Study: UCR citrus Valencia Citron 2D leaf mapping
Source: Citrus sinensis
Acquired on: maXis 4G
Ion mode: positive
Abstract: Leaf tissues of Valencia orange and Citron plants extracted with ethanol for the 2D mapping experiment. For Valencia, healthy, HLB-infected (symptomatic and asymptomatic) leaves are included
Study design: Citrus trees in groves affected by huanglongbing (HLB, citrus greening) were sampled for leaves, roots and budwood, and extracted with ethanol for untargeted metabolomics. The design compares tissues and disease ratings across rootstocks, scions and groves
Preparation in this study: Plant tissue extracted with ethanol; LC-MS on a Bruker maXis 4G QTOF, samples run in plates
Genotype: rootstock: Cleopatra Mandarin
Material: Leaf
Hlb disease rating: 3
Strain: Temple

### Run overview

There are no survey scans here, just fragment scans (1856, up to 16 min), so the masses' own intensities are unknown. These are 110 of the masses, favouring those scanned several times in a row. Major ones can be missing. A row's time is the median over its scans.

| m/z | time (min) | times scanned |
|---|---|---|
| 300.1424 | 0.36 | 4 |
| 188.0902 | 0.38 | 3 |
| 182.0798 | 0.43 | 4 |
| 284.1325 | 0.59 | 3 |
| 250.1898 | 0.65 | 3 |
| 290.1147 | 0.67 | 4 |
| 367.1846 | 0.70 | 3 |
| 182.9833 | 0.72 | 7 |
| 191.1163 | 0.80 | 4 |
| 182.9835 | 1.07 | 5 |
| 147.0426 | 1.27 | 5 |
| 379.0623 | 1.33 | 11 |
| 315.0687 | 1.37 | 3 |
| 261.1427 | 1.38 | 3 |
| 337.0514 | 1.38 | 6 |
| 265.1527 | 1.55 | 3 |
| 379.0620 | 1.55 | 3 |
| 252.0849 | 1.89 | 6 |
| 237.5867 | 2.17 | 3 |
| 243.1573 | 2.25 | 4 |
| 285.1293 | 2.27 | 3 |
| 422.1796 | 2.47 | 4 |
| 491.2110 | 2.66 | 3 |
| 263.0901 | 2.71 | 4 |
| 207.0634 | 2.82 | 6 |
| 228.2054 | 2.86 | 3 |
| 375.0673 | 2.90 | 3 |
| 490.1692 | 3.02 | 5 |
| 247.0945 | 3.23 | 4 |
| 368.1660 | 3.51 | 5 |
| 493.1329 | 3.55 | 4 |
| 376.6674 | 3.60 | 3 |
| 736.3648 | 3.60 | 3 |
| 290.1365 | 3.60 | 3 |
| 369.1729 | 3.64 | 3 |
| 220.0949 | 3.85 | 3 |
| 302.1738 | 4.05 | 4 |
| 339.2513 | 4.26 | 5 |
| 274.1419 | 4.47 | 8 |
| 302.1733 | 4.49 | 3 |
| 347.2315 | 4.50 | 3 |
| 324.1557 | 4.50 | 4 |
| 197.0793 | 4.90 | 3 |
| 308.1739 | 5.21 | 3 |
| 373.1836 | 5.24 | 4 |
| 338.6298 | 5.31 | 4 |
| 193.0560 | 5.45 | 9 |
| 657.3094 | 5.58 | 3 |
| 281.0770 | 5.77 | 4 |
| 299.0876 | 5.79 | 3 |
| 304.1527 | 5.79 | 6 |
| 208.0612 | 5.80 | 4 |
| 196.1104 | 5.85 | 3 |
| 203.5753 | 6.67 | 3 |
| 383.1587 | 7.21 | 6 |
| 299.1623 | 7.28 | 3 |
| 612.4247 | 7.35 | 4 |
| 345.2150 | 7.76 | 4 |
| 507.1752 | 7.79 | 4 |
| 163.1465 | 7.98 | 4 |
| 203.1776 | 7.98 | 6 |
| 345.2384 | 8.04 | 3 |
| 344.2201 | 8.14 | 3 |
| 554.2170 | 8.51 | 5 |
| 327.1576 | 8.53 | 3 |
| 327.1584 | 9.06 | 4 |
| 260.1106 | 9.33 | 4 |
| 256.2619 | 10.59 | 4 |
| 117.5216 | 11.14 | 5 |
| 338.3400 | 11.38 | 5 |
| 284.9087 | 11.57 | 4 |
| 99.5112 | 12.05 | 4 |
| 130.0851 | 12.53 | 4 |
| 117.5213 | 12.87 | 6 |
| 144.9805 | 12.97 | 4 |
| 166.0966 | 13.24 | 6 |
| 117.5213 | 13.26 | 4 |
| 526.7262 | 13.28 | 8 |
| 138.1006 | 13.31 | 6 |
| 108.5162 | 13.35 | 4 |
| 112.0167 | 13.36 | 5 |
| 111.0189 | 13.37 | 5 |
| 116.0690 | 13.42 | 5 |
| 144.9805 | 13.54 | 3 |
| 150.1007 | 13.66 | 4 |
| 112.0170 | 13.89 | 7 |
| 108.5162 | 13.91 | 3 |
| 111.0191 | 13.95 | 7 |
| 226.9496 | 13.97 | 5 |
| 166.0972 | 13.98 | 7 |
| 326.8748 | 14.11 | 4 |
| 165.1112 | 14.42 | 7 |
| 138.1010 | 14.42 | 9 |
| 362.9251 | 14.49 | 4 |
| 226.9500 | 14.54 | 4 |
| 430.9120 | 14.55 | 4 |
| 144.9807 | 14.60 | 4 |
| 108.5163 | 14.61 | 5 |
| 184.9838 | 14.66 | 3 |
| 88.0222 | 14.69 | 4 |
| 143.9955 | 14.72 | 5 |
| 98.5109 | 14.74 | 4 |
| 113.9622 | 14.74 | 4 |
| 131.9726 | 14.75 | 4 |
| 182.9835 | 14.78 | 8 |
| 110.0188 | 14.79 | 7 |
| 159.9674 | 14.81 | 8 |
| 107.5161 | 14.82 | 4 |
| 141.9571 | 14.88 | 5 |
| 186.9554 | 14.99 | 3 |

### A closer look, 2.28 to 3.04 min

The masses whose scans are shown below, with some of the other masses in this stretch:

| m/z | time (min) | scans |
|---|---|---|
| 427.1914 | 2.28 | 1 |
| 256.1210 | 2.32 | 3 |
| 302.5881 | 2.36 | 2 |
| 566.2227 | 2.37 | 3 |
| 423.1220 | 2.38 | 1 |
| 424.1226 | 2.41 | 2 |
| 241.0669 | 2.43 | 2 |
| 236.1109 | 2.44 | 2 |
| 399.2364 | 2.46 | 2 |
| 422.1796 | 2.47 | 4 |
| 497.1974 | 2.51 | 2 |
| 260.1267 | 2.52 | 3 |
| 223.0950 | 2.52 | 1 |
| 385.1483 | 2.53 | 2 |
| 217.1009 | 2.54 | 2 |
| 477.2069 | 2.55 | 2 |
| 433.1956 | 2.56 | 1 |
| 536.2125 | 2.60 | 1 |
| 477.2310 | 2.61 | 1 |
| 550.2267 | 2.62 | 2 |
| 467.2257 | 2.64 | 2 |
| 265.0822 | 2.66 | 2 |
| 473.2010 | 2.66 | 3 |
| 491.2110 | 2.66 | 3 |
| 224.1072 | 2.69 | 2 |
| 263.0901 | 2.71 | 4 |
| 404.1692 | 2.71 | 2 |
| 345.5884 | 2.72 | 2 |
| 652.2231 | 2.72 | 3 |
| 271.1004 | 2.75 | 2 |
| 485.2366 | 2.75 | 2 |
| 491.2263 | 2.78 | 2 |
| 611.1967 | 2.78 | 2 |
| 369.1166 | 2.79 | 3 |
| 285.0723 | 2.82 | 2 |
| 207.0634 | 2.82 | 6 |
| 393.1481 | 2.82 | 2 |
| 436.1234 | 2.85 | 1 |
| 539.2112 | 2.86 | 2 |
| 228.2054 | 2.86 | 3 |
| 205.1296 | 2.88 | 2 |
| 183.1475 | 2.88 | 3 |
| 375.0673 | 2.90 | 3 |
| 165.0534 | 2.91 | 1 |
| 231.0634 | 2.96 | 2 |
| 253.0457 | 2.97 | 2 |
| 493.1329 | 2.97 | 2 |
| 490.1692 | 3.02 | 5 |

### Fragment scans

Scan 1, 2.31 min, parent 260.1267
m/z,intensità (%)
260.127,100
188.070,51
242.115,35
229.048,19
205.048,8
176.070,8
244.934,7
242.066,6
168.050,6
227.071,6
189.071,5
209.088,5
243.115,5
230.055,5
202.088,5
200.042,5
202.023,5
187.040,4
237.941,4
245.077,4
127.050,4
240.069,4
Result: Losses from the precursor: H2O to 242.115. Best ion formula, uncertain: C15H18NO3+.

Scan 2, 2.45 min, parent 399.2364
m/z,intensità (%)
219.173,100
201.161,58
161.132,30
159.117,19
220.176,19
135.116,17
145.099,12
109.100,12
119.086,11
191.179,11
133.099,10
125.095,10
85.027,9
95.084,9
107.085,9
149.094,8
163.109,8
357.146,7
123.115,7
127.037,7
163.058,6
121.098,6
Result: Level 3: related to the [M+H]+ ion of a known compound, CC1=C(CCC(C)OC2OC(CO)C(O)C(O)C2O)C(C)(C)CC(=O)C1, with +C2H2 (+26.0157 Da). Likely C21H34O7, observed as [M+H]+. Treat the relationship as a lead only.

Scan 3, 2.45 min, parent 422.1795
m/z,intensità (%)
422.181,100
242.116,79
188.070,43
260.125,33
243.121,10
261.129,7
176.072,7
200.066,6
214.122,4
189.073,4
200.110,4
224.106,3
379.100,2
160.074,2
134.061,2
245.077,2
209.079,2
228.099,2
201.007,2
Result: C21H28NO8+; most likely C21H27NO8 as [M+H]+. No structure assigned. Likely class: Quinolines and derivatives.

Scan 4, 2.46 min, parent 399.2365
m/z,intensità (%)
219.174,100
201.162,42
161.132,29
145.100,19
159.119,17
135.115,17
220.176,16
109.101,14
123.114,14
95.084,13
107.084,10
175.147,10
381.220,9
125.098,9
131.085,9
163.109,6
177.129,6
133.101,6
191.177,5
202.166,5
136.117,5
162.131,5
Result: C21H35O7+; most likely C21H34O7 as [M+H]+. No structure assigned.

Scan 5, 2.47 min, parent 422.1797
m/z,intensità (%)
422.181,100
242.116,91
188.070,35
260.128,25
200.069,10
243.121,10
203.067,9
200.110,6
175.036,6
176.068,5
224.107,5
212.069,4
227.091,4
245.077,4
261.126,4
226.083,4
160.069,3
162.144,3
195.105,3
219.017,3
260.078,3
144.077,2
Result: C21H28NO8+; most likely C21H27NO8 as [M+H]+. No structure assigned. Likely class: Quinolines and derivatives.

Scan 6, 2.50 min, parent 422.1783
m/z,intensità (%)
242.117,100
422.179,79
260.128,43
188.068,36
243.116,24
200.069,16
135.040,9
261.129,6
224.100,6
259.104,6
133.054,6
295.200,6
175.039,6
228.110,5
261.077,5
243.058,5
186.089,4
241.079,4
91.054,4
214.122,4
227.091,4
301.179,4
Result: C21H28NO8+; most likely C21H27NO8 as [M+H]+. No structure assigned. Likely class: Quinolines and derivatives.

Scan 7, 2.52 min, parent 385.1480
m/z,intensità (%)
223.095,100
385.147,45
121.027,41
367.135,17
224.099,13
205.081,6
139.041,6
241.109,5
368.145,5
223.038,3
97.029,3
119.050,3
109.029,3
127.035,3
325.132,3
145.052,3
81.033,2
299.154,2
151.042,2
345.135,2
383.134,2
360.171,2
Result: The ion is C18H25O9+.

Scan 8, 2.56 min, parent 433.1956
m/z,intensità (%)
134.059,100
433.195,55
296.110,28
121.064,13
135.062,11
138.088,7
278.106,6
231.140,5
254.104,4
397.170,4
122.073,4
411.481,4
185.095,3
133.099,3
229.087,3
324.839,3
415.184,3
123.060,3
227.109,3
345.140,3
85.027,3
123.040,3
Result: C22H29N2O7+; most likely C22H28N2O7 as [M+H]+. No structure assigned. Likely class: Benzene and substituted derivatives.
Ranked candidates for C22H28N2O7 [M+H]+:
- CNc1ccccc1C(=O)OCC1OC(Oc2ccc(CCN)cc2)C(O)C(O)C1O (in silico) (0.19)
- other (0.81)

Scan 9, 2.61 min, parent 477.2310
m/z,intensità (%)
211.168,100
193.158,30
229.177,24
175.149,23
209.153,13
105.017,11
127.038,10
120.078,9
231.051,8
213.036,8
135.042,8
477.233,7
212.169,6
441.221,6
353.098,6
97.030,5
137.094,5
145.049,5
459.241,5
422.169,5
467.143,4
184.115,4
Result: Best ion formula, uncertain: C22H37O11+.

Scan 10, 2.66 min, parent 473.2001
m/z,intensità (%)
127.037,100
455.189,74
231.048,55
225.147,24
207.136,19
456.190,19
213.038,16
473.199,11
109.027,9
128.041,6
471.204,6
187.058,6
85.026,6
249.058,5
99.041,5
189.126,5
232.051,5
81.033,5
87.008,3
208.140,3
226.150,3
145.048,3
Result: The ion is C22H33O11+.

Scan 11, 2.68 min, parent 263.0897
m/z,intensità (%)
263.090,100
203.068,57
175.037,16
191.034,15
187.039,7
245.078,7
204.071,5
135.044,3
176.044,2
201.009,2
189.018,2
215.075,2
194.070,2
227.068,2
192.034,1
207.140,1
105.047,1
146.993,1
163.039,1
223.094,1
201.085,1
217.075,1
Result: C14H15O5+; most likely C14H14O5 as [M+H]+. No structure assigned. Likely class: Coumarins and derivatives.

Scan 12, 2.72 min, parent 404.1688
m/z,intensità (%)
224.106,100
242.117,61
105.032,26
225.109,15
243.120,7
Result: C21H26NO7+; most likely C21H25NO7 as [M+H]+. No structure assigned.
Ranked candidates for C21H25NO7 [M+H]+:
- O=C(NCC(OC1OC(CO)C(O)C(O)C1O)c1ccccc1)c1ccccc1 (0.50)
- other (0.50)

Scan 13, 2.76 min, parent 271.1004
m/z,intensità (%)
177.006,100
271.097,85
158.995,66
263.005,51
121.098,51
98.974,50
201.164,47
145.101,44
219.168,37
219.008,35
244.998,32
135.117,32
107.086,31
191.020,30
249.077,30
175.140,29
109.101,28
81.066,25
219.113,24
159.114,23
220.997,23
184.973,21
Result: Small ions: 135.117 C10H15+, 109.101 C8H13+. Formula: undetermined. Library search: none.

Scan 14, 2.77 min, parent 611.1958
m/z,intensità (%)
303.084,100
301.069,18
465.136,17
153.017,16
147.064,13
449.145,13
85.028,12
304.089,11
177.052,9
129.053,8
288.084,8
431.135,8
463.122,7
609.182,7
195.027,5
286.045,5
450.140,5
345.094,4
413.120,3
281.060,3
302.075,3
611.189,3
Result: [M+H]+ of C28H34O15. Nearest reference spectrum Hesperidin, COc1ccc(C2CC(=O)c3c(O)cc(OC4OC(COC5OC(C)C(O)C(O)C5O)C(O)C(O)C4O)cc3O2)cc1O; the fit is partial, so an isomer is as likely. Alternative with the same formula: Neohesperidin (COc1ccc(C2CC(=O)c3c(O)cc(OC4OC(CO)C(O)C(O)C4OC4OC(C)C(O)C(O)C4O)cc3O2)cc1O). Belongs to Flavonoids.

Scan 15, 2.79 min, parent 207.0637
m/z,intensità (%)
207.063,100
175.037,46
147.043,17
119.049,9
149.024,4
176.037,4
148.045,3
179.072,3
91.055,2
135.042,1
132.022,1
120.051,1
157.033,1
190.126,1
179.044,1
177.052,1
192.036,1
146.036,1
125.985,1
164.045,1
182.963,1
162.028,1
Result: Sinapic acid, COc1cc(C=CC(=O)O)cc(OC)c1O or a close isomer (C11H12O5, [M+H-H2O]+).
Ranked candidates for C11H12O5 [M+H-H2O]+:
- Sinapic acid, COc1cc(C=CC(=O)O)cc(OC)c1O (0.41)
- other (0.59)

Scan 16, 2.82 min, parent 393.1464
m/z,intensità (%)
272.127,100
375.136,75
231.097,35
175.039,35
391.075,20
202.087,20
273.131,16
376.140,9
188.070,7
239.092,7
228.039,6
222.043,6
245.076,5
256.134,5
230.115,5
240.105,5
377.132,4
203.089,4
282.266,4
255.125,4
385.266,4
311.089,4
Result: Tentative formulas, best first: C19H25N2O5S+, score 0.25. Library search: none.

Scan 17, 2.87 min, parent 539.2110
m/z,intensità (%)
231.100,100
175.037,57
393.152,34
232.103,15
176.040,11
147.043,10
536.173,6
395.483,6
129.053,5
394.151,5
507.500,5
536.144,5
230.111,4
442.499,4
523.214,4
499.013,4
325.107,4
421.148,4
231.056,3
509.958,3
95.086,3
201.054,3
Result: C26H35O12+; most likely C26H34O12 as [M+H]+. No structure assigned. Likely class: Coumarins and derivatives.
Ranked candidates for C26H34O12 [M+H]+:
- CC(C)=CCc1c(OC2OC(COC3OC(C)C(O)C(O)C3O)C(O)C(O)C2O)ccc2ccc(=O)oc12 (in silico) (0.18)
- other (0.82)

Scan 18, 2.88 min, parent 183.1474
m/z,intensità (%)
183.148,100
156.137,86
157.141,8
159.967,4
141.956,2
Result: C10H19N2O+; most likely C10H18N2O as [M+H]+. No structure assigned.

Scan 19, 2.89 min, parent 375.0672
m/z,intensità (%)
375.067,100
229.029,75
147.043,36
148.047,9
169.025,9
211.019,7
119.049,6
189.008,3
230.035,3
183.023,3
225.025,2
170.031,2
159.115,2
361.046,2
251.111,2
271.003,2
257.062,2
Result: C16H16NaO9+; most likely C16H16O9 as [M+Na]+. No structure assigned.
Ranked candidates for C16H16O9 [M+Na]+:
- COC(=O)C(CC(=O)O)C(OC(=O)C=Cc1ccc(O)cc1)C(=O)O (in silico) (0.10)
- COC(=O)CC(C(=O)O)C(OC(=O)C=Cc1ccc(O)cc1)C(=O)O (0.09)
- other (0.81)

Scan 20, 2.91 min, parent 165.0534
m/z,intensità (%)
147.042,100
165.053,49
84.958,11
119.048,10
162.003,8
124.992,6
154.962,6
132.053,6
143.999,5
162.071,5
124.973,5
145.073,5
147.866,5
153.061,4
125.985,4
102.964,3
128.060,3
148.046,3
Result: Losses from the precursor: H2O to 147.042. The ion is C9H9O3+. Likely class: Cinnamic acids and derivatives. A better scan would help confirm this.

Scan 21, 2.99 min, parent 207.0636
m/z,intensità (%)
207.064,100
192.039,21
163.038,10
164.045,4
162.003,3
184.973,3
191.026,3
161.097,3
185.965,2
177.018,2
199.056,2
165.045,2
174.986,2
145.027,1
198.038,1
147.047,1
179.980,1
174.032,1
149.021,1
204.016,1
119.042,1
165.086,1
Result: Best ion formula, uncertain: C11H11O4+.

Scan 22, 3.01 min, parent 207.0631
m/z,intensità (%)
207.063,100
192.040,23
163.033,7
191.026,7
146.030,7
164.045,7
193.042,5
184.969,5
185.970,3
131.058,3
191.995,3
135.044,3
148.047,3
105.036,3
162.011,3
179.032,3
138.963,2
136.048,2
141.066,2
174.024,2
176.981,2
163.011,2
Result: The ion is C11H11O4+. A better scan would help confirm this.

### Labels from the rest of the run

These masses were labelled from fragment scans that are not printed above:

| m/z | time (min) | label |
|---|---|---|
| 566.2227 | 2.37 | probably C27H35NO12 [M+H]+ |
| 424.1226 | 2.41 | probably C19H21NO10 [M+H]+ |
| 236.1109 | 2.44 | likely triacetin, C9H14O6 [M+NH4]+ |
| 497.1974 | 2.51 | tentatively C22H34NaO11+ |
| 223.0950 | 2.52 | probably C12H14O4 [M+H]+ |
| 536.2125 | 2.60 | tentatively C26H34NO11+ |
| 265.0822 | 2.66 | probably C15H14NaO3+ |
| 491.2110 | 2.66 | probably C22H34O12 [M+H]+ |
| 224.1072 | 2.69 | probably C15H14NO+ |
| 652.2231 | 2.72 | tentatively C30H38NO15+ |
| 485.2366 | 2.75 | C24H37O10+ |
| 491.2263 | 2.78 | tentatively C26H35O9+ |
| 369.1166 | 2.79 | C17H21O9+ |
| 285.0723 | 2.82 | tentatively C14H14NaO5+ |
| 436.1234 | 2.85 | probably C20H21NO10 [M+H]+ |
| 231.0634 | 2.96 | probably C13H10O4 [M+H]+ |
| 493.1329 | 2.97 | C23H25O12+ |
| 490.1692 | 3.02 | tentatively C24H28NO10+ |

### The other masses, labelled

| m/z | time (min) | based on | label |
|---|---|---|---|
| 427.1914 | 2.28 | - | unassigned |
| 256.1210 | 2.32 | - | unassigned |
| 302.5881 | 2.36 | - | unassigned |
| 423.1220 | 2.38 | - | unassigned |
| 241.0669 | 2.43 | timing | probably [M+Na]+ of the molecule that gives 236.1109 (likely triacetin) |
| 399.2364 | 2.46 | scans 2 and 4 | probably C21H34O7 [M+H]+ |
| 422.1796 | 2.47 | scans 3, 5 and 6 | probably C21H27NO8 [M+H]+ |
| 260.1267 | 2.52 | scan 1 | tentatively C15H18NO3+ |
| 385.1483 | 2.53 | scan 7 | C18H25O9+ |
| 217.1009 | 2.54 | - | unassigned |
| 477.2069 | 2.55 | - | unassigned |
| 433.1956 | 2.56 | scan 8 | probably C22H28N2O7 [M+H]+ |
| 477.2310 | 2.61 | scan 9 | tentatively C22H37O11+ |
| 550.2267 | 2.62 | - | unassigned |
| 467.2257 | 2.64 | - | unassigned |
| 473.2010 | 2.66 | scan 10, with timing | probably [M+H-H2O]+ of the molecule that gives 491.2110 (C22H34O12) |
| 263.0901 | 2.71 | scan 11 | probably C14H14O5 [M+H]+ |
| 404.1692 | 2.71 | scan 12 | probably C21H25NO7 [M+H]+ |
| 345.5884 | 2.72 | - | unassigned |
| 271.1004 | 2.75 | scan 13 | unassigned |
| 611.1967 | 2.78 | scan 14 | tentatively Hesperidin or an isomer, C28H34O15 [M+H]+ |
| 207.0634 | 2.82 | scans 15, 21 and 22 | Sinapic acid or an isomer, C11H12O5 [M+H-H2O]+ |
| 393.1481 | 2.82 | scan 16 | unassigned |
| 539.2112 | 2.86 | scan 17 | probably C26H34O12 [M+H]+ |
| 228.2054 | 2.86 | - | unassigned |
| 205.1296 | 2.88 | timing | probably [M+Na]+ of the molecule that gives 183.1475 (C10H18N2O) |
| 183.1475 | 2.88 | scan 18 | probably C10H18N2O [M+H]+ |
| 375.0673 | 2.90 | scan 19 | probably C16H16O9 [M+Na]+ |
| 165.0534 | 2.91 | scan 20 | probably C9H9O3+ |
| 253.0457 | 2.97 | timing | probably [M+Na]+ of the molecule that gives 231.0634 (C13H10O4) |

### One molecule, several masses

- At 2.44 min, 2 masses probably come from one molecule, likely triacetin (C9H14O6): 236.1109 [M+NH4]+ and 241.0669 [M+Na]+.
- At 2.66 min, 2 masses probably come from one molecule, C22H34O12: 491.2110 [M+H]+ and 473.2010 [M+H-H2O]+.
- At 2.88 min, 2 masses probably come from one molecule, C10H18N2O: 183.1475 [M+H]+ and 205.1296 [M+Na]+.
- At 2.96 min, 2 masses probably come from one molecule, C13H10O4: 231.0634 [M+H]+ and 253.0457 [M+Na]+.